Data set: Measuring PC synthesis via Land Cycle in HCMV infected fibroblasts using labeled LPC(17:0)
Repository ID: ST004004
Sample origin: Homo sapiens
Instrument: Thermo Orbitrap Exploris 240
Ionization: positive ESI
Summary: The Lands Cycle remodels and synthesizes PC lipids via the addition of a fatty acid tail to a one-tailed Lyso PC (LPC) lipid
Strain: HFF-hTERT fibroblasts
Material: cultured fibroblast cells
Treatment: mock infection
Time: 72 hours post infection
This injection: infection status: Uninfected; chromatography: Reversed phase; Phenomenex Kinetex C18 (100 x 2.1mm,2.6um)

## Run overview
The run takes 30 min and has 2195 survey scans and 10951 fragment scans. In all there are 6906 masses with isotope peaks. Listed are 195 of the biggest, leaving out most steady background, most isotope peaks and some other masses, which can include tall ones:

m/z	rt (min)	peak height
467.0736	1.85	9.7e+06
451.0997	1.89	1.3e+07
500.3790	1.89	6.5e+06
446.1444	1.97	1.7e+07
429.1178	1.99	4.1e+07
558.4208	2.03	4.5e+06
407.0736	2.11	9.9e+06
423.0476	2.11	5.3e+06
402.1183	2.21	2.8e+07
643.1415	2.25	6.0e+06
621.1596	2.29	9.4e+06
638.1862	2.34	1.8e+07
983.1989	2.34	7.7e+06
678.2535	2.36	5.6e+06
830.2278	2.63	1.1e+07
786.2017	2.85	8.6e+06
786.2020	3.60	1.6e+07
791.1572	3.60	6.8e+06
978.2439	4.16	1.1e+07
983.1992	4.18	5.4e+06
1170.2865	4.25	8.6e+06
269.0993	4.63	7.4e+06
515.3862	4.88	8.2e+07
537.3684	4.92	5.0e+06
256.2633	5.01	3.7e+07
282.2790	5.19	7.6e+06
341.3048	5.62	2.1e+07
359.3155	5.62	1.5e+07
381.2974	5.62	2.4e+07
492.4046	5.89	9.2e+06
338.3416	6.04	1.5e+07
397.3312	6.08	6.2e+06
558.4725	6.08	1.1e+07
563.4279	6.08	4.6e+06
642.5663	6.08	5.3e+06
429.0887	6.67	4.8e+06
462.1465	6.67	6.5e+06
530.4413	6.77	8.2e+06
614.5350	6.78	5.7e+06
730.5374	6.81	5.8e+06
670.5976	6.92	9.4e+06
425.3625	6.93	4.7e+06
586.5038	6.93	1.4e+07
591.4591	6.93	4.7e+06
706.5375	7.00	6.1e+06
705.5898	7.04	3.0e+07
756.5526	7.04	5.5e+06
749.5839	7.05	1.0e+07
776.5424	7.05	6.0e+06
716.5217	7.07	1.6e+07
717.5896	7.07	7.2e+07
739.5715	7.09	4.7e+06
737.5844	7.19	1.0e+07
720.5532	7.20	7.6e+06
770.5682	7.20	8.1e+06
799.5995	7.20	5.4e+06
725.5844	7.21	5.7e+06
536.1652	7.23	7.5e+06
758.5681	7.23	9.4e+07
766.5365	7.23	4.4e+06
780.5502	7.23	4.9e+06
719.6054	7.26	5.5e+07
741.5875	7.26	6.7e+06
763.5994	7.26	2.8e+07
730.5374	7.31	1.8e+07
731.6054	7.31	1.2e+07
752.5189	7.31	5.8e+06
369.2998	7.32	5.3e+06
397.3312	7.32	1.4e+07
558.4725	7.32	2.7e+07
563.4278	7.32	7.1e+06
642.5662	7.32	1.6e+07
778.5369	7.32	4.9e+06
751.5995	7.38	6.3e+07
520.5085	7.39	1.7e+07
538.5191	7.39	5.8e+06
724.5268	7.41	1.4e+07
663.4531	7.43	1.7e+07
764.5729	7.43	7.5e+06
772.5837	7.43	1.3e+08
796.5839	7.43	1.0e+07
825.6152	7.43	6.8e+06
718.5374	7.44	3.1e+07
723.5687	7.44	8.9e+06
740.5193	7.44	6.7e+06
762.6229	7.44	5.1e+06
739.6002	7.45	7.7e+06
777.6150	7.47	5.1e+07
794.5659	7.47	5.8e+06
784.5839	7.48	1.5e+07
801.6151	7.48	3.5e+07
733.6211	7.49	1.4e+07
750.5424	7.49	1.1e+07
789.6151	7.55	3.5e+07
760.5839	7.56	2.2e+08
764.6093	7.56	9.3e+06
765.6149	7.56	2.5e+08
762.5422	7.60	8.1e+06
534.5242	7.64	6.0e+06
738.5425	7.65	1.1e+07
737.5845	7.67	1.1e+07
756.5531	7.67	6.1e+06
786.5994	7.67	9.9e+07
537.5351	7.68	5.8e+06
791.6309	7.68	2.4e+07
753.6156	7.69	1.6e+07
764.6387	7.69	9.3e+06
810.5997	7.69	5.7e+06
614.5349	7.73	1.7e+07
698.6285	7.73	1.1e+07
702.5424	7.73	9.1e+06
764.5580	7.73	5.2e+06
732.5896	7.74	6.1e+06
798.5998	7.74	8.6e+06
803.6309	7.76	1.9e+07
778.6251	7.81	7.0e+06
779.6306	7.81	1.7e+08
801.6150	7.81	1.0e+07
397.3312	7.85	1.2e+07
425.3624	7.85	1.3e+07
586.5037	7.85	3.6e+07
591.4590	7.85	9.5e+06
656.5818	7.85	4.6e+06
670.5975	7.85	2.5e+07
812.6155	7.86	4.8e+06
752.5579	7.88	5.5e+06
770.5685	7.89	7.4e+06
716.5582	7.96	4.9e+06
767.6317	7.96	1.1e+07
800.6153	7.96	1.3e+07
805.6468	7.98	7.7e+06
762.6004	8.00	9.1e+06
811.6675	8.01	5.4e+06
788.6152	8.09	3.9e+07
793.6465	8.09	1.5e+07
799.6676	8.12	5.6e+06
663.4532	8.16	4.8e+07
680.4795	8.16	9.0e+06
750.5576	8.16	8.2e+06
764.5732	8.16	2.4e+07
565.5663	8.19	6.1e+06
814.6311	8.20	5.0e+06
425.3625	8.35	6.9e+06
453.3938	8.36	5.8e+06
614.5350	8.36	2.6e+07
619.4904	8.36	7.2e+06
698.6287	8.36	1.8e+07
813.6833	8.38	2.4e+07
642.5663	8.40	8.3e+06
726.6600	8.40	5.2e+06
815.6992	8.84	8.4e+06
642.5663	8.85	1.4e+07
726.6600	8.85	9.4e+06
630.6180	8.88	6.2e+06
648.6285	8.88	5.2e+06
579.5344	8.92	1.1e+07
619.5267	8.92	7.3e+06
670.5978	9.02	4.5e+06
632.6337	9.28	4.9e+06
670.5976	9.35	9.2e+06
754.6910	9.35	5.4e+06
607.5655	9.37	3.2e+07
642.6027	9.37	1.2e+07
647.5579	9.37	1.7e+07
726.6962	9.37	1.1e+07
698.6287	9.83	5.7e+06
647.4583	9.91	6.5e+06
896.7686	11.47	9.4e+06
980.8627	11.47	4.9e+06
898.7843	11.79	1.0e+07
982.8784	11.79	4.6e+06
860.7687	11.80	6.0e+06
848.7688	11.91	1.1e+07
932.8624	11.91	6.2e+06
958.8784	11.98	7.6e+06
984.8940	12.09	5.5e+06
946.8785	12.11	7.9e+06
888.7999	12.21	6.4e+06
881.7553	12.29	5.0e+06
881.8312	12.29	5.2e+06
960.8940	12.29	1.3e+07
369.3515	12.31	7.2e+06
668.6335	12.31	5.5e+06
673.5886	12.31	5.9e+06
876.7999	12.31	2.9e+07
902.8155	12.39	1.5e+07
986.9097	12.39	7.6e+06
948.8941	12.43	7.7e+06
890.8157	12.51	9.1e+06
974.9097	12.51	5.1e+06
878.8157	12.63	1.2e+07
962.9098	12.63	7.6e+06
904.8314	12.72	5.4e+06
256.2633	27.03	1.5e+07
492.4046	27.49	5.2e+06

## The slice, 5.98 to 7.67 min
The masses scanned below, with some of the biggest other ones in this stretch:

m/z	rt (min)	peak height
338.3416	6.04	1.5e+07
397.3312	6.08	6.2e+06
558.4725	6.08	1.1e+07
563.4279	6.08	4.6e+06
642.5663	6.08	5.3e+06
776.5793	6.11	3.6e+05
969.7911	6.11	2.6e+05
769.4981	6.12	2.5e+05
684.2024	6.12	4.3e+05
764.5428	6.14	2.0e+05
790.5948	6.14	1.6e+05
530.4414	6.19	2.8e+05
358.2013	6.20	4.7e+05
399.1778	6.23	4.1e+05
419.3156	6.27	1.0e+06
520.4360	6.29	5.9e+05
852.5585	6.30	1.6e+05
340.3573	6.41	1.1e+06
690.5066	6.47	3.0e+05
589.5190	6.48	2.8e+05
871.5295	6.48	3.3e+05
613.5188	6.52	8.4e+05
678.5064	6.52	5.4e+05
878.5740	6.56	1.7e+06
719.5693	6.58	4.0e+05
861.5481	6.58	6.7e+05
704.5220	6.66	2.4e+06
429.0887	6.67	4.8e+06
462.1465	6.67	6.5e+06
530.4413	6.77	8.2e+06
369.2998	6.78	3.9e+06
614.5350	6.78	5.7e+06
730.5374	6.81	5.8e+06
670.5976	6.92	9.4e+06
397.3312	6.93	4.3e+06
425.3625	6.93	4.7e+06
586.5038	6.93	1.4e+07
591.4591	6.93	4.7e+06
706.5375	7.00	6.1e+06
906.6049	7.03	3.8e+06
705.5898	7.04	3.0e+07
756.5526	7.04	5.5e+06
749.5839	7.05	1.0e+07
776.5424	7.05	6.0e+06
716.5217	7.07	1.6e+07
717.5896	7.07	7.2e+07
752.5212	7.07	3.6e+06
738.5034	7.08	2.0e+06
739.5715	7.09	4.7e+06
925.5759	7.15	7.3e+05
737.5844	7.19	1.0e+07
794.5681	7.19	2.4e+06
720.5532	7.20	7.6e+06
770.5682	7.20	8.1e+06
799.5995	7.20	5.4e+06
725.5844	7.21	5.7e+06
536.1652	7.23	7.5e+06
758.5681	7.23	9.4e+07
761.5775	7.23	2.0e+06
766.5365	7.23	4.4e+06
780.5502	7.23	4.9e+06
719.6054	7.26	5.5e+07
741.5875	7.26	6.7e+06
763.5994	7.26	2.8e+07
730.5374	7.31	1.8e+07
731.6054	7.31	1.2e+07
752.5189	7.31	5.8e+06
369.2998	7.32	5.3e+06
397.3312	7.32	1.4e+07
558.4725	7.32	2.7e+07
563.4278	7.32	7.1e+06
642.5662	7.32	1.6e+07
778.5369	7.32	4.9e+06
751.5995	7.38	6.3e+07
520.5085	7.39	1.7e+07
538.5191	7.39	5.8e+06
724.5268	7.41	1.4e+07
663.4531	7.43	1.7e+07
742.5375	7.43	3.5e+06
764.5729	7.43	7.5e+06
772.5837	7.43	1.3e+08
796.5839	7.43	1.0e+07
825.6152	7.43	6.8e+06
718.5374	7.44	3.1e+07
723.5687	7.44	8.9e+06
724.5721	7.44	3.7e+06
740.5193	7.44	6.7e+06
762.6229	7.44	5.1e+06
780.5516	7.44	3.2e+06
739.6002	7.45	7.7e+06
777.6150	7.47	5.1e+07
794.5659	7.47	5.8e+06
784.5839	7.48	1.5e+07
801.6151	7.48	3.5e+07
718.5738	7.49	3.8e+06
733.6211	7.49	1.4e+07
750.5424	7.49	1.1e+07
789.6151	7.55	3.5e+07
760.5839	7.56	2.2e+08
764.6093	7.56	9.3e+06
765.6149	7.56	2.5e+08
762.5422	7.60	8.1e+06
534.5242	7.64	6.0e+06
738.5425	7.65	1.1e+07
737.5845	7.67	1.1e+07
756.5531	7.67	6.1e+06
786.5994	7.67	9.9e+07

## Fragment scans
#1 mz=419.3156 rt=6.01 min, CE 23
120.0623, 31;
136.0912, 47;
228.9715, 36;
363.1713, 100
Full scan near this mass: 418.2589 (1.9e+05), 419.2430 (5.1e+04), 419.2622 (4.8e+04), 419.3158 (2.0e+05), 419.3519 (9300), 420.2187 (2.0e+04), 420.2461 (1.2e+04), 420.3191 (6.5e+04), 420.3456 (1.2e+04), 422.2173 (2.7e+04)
Composition C26H43O4+; not identified further. This scan alone may not settle the call. Some main peaks are unassigned, so the spectrum may be mixed.

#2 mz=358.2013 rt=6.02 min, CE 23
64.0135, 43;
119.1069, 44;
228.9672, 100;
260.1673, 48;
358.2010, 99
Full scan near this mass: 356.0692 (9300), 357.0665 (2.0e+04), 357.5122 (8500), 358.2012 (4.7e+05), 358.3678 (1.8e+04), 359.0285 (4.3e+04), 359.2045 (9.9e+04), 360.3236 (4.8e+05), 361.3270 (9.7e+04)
Tentative composition C21H28NO4+.

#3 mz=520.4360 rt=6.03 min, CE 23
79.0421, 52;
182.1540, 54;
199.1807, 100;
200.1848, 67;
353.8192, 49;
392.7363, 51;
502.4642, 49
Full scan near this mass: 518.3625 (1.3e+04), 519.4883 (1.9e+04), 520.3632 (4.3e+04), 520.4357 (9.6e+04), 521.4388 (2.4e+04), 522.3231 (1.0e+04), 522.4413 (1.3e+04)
Tentative composition C32H58NO4+. This scan alone may not settle the call. Some main peaks are unassigned, so the spectrum may be mixed.

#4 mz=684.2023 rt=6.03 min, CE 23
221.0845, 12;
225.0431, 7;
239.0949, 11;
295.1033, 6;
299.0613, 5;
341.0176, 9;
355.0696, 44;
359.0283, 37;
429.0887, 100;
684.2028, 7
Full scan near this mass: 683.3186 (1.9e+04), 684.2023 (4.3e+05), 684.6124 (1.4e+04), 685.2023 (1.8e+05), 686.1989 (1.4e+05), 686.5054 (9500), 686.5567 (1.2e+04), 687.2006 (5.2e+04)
Likely siloxane background ion.

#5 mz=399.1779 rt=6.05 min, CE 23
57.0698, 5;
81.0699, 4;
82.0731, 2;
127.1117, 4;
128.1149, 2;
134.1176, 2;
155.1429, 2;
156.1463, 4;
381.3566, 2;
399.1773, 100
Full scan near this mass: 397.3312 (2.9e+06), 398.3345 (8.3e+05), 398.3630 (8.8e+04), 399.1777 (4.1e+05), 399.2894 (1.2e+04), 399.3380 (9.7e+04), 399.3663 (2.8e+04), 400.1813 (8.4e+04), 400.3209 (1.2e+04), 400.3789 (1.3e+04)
Unknown.

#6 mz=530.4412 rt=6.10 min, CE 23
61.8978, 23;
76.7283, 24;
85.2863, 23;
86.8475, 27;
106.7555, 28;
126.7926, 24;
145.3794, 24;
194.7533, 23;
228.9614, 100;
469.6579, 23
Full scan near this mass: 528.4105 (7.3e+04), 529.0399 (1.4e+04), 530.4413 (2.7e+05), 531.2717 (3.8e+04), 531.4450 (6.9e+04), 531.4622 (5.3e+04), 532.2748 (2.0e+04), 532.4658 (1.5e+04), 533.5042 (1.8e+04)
Tentative composition C30H60NO6+. This scan alone may not settle the call. Some main peaks are unassigned, so the spectrum may be mixed.

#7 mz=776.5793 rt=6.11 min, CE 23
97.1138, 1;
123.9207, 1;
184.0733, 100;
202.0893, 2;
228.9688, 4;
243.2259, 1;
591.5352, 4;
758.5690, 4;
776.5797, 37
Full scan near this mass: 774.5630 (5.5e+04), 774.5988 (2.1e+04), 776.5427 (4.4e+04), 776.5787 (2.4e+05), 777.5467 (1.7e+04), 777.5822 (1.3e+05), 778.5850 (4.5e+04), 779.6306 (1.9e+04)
Likely the lipid PC 34:1;O (C42H82NO9P, [M+H]+).
Fragment ions:
- 776.5797 C42H83NO9P+ (precursor)
- 758.5690 C42H81NO8P+
- 184.0733 C5H15NO4P+

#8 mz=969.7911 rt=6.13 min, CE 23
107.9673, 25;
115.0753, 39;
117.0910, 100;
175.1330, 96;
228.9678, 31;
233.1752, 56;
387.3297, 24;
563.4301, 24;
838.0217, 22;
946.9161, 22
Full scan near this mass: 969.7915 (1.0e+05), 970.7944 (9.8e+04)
Not annotated.

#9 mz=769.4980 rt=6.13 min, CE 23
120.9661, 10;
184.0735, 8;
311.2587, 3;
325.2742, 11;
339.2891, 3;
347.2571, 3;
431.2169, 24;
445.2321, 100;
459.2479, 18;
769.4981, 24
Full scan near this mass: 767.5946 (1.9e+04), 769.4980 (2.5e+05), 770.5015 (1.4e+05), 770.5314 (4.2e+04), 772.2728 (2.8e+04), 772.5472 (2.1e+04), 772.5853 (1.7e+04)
Tentative composition C40H75NaO10P+.
Fragment ions:
- 769.4981 C40H75NaO10P+ (precursor)
- 459.2479 C21H41NaO7P+
- 445.2321 C20H39NaO7P+
- 431.2169 C19H37NaO7P+
- 325.2742 C20H37O3+

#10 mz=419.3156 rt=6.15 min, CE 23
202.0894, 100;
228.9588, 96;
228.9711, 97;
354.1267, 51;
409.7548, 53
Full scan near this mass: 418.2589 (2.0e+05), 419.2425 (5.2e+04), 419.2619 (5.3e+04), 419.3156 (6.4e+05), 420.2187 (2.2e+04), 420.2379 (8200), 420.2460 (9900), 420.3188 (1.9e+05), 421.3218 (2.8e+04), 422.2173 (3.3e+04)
Composition C26H43O4+; not identified further. This scan alone may not settle the call. Some main peaks are unassigned, so the spectrum may be mixed.

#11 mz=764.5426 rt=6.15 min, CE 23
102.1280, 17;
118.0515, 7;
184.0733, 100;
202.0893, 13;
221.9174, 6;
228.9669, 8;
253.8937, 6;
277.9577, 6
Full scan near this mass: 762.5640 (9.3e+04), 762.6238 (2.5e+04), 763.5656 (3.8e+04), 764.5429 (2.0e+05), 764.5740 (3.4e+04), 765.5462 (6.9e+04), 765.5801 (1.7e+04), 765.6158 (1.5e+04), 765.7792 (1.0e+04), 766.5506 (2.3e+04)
Likely the lipid PS 34:0 (C40H78NO10P, [M+H]+). This scan alone may not settle the call.
Fragment ions:
- 184.0733 C5H15NO4P+
- 102.1280 C6H16N+

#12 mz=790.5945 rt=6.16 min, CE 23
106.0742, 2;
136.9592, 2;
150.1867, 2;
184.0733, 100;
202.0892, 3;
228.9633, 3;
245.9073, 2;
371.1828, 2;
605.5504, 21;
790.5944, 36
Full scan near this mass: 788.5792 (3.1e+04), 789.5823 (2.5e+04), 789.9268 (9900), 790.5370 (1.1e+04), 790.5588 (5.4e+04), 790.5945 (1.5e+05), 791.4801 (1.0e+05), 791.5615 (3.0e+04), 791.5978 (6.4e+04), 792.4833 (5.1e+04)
A weak lead: PS O-37:1, C43H84NO9P, [M+H]+. This scan alone may not settle the call.
Fragment ions:
- 790.5944 C43H85NO9P+ (precursor)
- 605.5504 C39H73O4+
- 184.0733 C5H15NO4P+

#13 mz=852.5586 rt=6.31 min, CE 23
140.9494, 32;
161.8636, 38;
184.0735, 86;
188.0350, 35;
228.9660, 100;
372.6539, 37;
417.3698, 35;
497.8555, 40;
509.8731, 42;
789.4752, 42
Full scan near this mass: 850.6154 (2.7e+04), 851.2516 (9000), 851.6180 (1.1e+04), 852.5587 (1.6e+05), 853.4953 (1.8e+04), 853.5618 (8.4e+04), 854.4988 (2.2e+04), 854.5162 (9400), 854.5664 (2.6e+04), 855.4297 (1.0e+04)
Tentative composition C43H83NO13P+. This scan alone may not settle the call. Some main peaks are unassigned, so the spectrum may be mixed.

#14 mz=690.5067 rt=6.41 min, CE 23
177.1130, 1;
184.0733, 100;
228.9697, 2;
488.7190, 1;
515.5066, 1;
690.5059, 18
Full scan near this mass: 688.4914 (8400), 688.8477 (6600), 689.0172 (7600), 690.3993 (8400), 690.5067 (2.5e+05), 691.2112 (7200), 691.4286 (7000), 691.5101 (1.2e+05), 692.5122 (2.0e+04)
Fragments are those of a phosphatidylcholine. Mass fits PC 29:1, C37H72NO8P, as [M+H]+.
Fragment ions:
- 690.5059 C37H73NO8P+ (precursor)
- 184.0733 C5H15NO4P+

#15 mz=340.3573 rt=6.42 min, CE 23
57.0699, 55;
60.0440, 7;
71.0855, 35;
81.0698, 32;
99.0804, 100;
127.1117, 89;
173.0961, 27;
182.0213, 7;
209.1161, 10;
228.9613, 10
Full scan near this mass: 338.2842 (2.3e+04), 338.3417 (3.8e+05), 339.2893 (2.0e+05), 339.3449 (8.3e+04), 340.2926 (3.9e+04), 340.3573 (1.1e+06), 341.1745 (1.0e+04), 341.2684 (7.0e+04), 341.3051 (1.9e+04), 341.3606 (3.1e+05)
Tentative composition C22H46NO+.
Fragment ions:
- 127.1117 C8H15O+
- 99.0804 C6H11O+
- 81.0698 C6H9+
- 71.0855 C5H11+
- 60.0440 C2H6NO+
- 57.0699 C4H9+

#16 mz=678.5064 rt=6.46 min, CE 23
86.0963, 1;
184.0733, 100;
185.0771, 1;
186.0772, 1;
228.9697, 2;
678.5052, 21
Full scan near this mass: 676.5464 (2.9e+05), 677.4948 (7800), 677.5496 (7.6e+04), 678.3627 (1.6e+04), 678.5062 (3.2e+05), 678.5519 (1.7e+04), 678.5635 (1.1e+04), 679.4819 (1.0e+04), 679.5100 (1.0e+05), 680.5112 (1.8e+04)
Lipid: PC 28:0 (C36H72NO8P, [M+H]+).
Fragment ions:
- 678.5052 C36H73NO8P+ (precursor)
- 184.0733 C5H15NO4P+

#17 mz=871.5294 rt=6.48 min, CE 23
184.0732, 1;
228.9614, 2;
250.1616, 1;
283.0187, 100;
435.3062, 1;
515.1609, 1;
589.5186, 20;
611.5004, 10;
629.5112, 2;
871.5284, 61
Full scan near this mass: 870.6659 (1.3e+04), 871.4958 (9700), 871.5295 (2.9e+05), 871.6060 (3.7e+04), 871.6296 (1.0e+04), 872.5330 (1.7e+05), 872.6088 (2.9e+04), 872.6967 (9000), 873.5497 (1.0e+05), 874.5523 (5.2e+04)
C44H81NaO13P+; most likely C44H81O13P as [M+Na]+. No structure assigned. Class: Glycerophospholipids.
Fragment ions:
- 871.5284 C44H81NaO13P+ (precursor)
- 589.5186 C38H69O4+
- 283.0187 C6H13NaO9P+

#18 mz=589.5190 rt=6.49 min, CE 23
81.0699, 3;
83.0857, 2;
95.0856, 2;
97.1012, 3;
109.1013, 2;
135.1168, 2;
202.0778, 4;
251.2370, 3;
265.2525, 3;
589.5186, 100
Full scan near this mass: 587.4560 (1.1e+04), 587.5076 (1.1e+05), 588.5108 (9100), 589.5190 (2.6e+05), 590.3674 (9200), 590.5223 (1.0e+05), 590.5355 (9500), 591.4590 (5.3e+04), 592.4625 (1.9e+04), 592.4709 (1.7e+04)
Elutes with scan 17, which has this ion among its fragments, so it may be a piece broken off in the ion source. Without that clue: Composition C38H69O4+; not identified further. Class: Glycerolipids.
Fragment ions:
- 589.5186 C38H69O4+ (precursor)
- 265.2525 C18H33O+
- 251.2370 C17H31O+
- 135.1168 C10H15+
- 109.1013 C8H13+
- 97.1012 C7H13+
- 95.0856 C7H11+
- 83.0857 C6H11+
- 81.0699 C6H9+

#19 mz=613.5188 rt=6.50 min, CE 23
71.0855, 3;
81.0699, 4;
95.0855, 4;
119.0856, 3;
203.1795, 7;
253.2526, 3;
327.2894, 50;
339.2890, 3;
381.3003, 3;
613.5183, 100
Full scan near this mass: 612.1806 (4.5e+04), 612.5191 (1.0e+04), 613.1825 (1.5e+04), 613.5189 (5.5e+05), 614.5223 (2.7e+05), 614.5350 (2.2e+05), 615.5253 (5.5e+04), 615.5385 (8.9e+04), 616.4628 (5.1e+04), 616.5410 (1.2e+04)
Composition C40H69O4+; not identified further. Class: Glycerolipids.
Fragment ions:
- 613.5183 C40H69O4+ (precursor)
- 381.3003 C23H41O4+
- 339.2890 C21H39O3+
- 327.2894 C20H39O3+
- 253.2526 C17H33O+
- 203.1795 C15H23+
- 119.0856 C9H11+
- 95.0855 C7H11+
- 81.0699 C6H9+
- 71.0855 C5H11+

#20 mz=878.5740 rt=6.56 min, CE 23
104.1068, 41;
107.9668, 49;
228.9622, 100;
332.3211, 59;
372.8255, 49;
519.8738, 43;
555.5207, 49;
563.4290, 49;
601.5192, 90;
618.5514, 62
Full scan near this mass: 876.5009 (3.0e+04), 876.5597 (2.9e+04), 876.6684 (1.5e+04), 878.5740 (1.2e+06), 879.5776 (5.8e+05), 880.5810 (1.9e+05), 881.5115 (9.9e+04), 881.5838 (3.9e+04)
Composition C45H85NO13P+; not identified further. Class: Glycerophospholipids. Another ion of the same compound would help confirm this.
Fragment ions:
- 601.5192 C39H69O4+
- 563.4290 C34H59O6+

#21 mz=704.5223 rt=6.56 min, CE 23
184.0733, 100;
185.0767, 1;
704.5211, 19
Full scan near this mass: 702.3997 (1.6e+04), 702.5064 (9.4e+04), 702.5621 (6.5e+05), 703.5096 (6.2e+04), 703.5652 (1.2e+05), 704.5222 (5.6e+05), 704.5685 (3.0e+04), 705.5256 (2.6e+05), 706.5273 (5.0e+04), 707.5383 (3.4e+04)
C38H75NO8P+; most likely C38H74NO8P as [M+H]+. No structure assigned. Class: Glycerophospholipids.
Fragment ions:
- 704.5211 C38H75NO8P+ (precursor)
- 184.0733 C5H15NO4P+

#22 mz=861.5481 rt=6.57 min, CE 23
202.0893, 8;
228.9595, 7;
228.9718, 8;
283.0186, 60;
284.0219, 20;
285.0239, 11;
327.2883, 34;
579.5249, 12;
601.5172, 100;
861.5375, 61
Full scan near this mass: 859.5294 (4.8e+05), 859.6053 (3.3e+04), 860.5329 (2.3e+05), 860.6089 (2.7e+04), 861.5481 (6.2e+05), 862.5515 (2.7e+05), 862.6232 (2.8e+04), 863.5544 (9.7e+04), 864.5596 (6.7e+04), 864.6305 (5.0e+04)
Likely the lipid PI 36:3 (C45H81O13P, [M+H]+). Another ion of the same compound would help confirm this.
Fragment ions:
- 601.5172 C39H69O4+
- 327.2883 C20H39O3+

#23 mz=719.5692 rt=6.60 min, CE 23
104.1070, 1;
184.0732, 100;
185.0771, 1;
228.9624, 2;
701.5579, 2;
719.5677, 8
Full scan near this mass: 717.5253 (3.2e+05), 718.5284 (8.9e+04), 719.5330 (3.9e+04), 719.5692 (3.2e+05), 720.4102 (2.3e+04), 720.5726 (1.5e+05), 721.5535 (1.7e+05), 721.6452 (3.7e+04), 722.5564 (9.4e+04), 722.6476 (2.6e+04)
C39H80N2O7P+; most likely C39H79N2O7P as [M+H]+. No structure assigned.
Fragment ions:
- 719.5677 C39H80N2O7P+ (precursor)
- 184.0732 C5H15NO4P+

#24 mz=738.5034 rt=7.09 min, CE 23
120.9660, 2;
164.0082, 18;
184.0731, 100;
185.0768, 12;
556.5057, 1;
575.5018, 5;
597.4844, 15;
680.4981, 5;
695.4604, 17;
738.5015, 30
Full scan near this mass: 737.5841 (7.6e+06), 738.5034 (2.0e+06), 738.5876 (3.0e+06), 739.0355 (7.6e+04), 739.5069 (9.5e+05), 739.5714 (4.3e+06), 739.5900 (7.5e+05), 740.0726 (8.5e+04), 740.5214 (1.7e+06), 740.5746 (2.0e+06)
Tentative composition C39H74NNaO8P+. Class: Glycerophospholipids. The spectrum may be mixed.
Fragment ions:
- 738.5015 C39H74NNaO8P+ (precursor)
- 695.4604 C37H69NaO8P+
- 680.4981 C37H72NNaO6P+
- 597.4844 C37H66NaO4+
- 164.0082 C2H8NNaO4P+

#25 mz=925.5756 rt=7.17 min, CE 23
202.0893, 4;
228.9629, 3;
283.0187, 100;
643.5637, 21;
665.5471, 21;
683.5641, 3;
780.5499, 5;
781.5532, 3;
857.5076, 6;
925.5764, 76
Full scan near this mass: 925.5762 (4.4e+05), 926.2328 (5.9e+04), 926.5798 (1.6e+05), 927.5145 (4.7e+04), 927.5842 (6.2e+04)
C48H87NaO13P+; most likely C48H87O13P as [M+Na]+. No structure assigned.
Fragment ions:
- 925.5764 C48H87NaO13P+ (precursor)
- 283.0187 C6H13NaO9P+

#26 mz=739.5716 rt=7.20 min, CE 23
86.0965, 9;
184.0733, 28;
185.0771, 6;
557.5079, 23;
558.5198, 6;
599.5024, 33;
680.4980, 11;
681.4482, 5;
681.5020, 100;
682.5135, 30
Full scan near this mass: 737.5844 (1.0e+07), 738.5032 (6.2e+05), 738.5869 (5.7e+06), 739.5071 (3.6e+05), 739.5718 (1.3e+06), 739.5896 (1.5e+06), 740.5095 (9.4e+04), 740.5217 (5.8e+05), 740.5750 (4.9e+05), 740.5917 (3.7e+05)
Tentative composition C40H81N2NaO6P+. The spectrum may be mixed.

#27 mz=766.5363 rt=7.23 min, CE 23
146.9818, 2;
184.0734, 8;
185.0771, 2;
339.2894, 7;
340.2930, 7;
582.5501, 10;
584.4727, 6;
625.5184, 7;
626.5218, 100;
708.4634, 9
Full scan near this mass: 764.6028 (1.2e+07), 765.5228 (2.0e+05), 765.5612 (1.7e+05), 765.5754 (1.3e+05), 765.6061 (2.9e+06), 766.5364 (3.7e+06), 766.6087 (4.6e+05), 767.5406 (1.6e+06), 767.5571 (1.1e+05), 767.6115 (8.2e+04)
Tentative composition C41H78NNaO8P+. Another ion of the same compound would help confirm this.

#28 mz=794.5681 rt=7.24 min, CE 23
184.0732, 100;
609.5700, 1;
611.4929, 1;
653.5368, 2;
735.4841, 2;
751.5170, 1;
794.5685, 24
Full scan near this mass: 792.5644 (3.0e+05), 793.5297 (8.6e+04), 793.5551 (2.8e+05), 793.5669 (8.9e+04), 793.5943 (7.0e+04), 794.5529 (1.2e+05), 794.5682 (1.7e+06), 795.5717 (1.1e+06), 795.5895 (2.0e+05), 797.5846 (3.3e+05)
Tentative composition C45H81NO8P+. Class: Glycerophospholipids.
Fragment ions:
- 794.5685 C45H81NO8P+ (precursor)
- 184.0732 C5H15NO4P+

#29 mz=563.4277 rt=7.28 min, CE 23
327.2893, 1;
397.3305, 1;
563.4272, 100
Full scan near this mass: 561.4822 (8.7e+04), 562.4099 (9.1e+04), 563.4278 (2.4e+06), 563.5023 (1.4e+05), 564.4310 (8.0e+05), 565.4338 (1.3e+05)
Tentative composition C32H60NaO6+.
Fragment ions:
- 563.4272 C32H60NaO6+ (precursor)
- 397.3305 C24H45O4+
- 327.2893 C20H39O3+

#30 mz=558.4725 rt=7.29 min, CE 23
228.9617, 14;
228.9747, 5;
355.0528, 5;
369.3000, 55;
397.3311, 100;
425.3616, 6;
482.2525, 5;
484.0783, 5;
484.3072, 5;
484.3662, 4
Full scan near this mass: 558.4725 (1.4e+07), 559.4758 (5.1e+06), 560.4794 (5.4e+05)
C32H64NO6+; most likely C32H60O6 as [M+NH4]+. No structure assigned. Class: Glycerolipids.
Fragment ions:
- 425.3616 C26H49O4+
- 397.3311 C24H45O4+
- 369.3000 C22H41O4+

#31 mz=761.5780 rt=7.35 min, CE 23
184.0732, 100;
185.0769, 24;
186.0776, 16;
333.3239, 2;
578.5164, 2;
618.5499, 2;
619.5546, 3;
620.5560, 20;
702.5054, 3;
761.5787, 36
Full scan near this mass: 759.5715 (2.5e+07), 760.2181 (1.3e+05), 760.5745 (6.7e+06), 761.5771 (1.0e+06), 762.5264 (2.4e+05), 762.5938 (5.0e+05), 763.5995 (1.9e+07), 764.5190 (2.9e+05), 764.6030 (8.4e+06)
Tentative composition C41H82N2O8P+. Another ion of the same compound would help confirm this.
Fragment ions:
- 761.5787 C41H82N2O8P+ (precursor)
- 184.0732 C5H15NO4P+

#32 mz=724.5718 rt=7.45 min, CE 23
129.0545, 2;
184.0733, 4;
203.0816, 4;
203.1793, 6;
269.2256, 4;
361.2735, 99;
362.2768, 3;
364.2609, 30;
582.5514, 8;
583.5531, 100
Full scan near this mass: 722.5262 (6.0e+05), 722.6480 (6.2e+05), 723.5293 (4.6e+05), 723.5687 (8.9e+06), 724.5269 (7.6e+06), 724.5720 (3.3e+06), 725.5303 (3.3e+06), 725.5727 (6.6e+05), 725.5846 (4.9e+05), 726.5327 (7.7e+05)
Formula candidates: C42H78NO8+ 0.84. Top candidate: [M+H]+ of C42H77NO8. Assuming C42H78NO8+: assigned product ions: 361.2735 C23H37O3+, 269.2256 C20H29+, 203.1793 C15H23+. The spectrum may be mixed.

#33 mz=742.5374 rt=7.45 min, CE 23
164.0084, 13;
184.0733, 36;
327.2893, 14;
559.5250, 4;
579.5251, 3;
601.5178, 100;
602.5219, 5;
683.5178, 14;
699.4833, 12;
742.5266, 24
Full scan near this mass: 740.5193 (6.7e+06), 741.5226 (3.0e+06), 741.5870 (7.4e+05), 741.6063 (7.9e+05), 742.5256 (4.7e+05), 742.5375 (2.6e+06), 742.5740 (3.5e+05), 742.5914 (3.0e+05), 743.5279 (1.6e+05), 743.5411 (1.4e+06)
Composition C41H77NO8P+; not identified further. Class: Glycerophospholipids.
Fragment ions:
- 699.4833 C38H70NO8P+•
- 601.5178 C39H69O4+
- 327.2893 C20H39O3+
- 184.0733 C5H15NO4P+

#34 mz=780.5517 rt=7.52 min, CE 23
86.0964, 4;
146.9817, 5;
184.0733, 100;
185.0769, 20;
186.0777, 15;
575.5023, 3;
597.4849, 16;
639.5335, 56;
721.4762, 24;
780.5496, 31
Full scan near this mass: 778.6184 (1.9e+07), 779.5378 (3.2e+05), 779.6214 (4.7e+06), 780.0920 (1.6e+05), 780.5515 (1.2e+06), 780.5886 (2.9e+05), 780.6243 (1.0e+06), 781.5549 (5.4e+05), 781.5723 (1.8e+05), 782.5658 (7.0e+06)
Tentative composition C42H80NNaO8P+. Class: Glycerophospholipids. The spectrum may be mixed.
Fragment ions:
- 780.5496 C42H80NNaO8P+ (precursor)
- 721.4762 C39H71NaO8P+
- 146.9817 C2H5NaO4P+

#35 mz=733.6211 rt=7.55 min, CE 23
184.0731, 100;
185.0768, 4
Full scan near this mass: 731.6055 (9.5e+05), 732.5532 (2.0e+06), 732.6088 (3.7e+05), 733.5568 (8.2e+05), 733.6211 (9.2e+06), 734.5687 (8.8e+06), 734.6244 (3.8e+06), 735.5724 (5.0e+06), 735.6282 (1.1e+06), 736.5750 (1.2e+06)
C41H86N2O6P+; most likely C41H85N2O6P as [M+H]+. No structure assigned. Class: Sphingolipids.
Fragment ions:
- 184.0731 C5H15NO4P+

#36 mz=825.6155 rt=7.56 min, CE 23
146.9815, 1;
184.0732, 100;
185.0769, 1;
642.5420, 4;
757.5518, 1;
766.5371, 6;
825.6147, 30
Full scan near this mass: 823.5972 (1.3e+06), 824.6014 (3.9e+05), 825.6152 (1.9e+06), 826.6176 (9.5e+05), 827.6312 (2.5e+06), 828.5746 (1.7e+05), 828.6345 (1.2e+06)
Tentative composition C47H87NO8P+.

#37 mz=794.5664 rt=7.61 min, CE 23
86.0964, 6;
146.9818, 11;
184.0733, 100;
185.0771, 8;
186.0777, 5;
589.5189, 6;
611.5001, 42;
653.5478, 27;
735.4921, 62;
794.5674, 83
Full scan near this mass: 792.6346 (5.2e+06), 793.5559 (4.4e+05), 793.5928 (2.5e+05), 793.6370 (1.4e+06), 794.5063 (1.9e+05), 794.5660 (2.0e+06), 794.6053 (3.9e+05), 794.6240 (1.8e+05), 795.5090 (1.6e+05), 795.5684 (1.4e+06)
Tentative composition C43H82NNaO8P+.
Fragment ions:
- 794.5674 C43H82NNaO8P+ (precursor)
- 735.4921 C40H73NaO8P+
- 589.5189 C38H69O4+
- 146.9818 C2H5NaO4P+
- 86.0964 C5H12N+

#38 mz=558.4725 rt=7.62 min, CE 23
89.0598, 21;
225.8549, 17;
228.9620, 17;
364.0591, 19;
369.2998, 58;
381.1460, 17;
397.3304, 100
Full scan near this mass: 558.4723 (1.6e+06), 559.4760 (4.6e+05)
Tentative composition C32H64NO6+.
Fragment ions:
- 397.3304 C24H45O4+
- 369.2998 C22H41O4+

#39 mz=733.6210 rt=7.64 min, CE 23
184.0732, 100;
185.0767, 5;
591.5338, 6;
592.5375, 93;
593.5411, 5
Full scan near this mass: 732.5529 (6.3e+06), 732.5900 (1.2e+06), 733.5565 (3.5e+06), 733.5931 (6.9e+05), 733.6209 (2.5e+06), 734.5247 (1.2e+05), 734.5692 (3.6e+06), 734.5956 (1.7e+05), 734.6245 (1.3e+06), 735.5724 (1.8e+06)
C41H86N2O6P+; most likely C41H85N2O6P as [M+H]+. No structure assigned. Class: Sphingolipids.
Fragment ions:
- 184.0732 C5H15NO4P+

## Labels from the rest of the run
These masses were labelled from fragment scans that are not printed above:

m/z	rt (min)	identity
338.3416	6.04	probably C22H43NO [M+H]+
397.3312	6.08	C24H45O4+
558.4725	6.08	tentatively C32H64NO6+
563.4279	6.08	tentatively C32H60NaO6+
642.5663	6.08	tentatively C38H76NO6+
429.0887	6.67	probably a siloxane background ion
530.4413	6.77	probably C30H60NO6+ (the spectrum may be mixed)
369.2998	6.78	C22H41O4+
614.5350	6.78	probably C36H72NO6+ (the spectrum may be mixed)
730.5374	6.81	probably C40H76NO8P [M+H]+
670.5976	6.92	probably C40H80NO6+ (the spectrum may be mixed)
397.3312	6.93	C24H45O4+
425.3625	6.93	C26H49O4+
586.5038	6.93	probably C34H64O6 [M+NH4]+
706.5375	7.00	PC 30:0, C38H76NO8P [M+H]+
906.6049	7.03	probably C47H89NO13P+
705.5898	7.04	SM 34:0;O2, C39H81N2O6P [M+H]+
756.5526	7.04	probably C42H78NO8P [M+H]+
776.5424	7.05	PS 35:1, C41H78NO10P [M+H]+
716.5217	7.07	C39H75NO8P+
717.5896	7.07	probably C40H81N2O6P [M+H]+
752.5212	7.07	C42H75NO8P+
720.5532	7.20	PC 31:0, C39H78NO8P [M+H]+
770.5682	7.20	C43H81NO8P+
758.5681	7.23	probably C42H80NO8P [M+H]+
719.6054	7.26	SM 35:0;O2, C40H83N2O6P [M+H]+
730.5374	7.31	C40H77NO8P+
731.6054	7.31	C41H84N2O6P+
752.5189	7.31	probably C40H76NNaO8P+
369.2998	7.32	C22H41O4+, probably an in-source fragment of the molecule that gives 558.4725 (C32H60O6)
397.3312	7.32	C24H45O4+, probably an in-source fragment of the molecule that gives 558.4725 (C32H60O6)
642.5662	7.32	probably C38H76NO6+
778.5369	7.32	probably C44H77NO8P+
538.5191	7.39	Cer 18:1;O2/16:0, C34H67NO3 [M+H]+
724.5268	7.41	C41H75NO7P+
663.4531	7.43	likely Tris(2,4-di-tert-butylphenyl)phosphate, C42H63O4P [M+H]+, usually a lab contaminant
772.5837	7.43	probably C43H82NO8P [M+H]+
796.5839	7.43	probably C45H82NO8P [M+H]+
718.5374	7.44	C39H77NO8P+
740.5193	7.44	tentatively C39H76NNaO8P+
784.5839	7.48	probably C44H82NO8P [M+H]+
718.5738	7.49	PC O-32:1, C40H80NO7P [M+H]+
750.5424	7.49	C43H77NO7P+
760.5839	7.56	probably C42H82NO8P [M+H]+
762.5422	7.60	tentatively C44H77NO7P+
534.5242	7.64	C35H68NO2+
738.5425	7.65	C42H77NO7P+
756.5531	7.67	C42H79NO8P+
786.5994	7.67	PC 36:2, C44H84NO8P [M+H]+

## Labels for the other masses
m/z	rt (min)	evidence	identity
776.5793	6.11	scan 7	likely PC 34:1;O, C42H82NO9P [M+H]+
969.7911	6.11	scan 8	unassigned
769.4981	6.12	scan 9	tentatively C40H75NaO10P+
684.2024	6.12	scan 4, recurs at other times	probably a siloxane background ion (perhaps background, or a peak's tail)
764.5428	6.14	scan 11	likely PS 34:0, C40H78NO10P [M+H]+
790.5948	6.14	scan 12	tentatively PS O-37:1, C43H84NO9P [M+H]+
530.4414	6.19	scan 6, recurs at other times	tentatively C30H60NO6+ (the spectrum may be mixed) (perhaps background, or a peak's tail)
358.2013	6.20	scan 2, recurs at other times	tentatively C21H28NO4+ (perhaps background, or a peak's tail)
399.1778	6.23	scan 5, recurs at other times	unassigned (perhaps background, or a peak's tail)
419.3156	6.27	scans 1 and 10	probably C26H43O4+ (the spectrum may be mixed)
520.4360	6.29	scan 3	tentatively C32H58NO4+ (the spectrum may be mixed)
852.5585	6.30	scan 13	tentatively C43H83NO13P+ (the spectrum may be mixed)
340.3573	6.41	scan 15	tentatively C22H46NO+
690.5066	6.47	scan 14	PC 29:1, C37H72NO8P [M+H]+
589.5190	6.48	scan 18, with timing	C38H69O4+, probably an in-source fragment of the molecule that gives 871.5295 (C44H81O13P)
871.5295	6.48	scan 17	probably C44H81O13P [M+Na]+
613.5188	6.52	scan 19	C40H69O4+
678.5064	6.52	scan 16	PC 28:0, C36H72NO8P [M+H]+
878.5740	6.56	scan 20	probably C45H85NO13P+
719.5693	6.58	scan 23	probably C39H79N2O7P [M+H]+
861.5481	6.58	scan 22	likely PI 36:3, C45H81O13P [M+H]+
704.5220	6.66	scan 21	probably C38H74NO8P [M+H]+
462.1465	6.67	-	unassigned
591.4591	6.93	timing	probably [M+Na]+ of the molecule that gives 586.5038 (C34H64O6)
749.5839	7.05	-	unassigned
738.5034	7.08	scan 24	tentatively C39H74NNaO8P+ (the spectrum may be mixed)
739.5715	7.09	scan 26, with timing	probably [M+Na]+ of the molecule that gives 717.5896 (C40H81N2O6P)
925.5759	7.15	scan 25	probably C48H87O13P [M+Na]+
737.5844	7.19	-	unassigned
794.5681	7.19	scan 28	tentatively C45H81NO8P+
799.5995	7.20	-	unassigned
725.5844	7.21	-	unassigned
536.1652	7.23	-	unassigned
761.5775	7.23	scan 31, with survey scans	probably an isotope peak of 758.5681, and not the ion that its scan alone suggests
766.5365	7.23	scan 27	tentatively C41H78NNaO8P+
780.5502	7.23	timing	probably [M+Na]+ of the molecule that gives 758.5681 (C42H80NO8P)
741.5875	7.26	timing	probably [M+Na]+ of the molecule that gives 719.6054 (SM 35:0;O2)
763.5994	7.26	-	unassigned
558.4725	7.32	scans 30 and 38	probably C32H60O6 [M+NH4]+
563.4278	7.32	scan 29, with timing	probably [M+Na]+ of the molecule that gives 558.4725 (C32H60O6)
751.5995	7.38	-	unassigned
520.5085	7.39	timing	probably [M+H-H2O]+ of the molecule that gives 538.5191 (Cer 18:1;O2/16:0)
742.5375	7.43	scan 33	C41H77NO8P+
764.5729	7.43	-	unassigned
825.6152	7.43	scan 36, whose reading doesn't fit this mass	unassigned
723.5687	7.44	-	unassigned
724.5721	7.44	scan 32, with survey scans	probably an isotope peak of 723.5687
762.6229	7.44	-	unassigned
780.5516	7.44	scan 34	tentatively C42H80NNaO8P+ (the spectrum may be mixed)
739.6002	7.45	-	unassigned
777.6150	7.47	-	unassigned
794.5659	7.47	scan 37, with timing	probably [M+Na]+ of the molecule that gives 772.5837 (C43H82NO8P)
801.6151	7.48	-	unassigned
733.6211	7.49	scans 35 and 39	probably C41H85N2O6P [M+H]+
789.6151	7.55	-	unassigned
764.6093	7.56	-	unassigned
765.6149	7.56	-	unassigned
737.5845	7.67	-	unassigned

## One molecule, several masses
- At 6.48 min, 2 masses probably come from one molecule, C44H81O13P: 871.5295 [M+Na]+ and 589.5190 fragment.
- At 6.93 min, 2 masses probably come from one molecule, C34H64O6: 586.5038 [M+NH4]+ and 591.4591 [M+Na]+.
- At 7.07 min, 2 masses probably come from one molecule, C40H81N2O6P: 717.5896 [M+H]+ and 739.5715 [M+Na]+.
- At 7.23 min, 2 masses probably come from one molecule, C42H80NO8P: 758.5681 [M+H]+ and 780.5502 [M+Na]+.
- At 7.26 min, 2 masses probably come from one molecule, SM 35:0;O2 (C40H83N2O6P): 719.6054 [M+H]+ and 741.5875 [M+Na]+.
- At 7.32 min, 4 masses probably come from one molecule, C32H60O6: 558.4725 [M+NH4]+, 563.4278 [M+Na]+, 369.2998 fragment and 397.3312 fragment.
- At 7.39 min, 2 masses probably come from one molecule, Cer 18:1;O2/16:0 (C34H67NO3): 538.5191 [M+H]+ and 520.5085 [M+H-H2O]+.
- At 7.43 min, 2 masses probably come from one molecule, C43H82NO8P: 772.5837 [M+H]+ and 794.5659 [M+Na]+.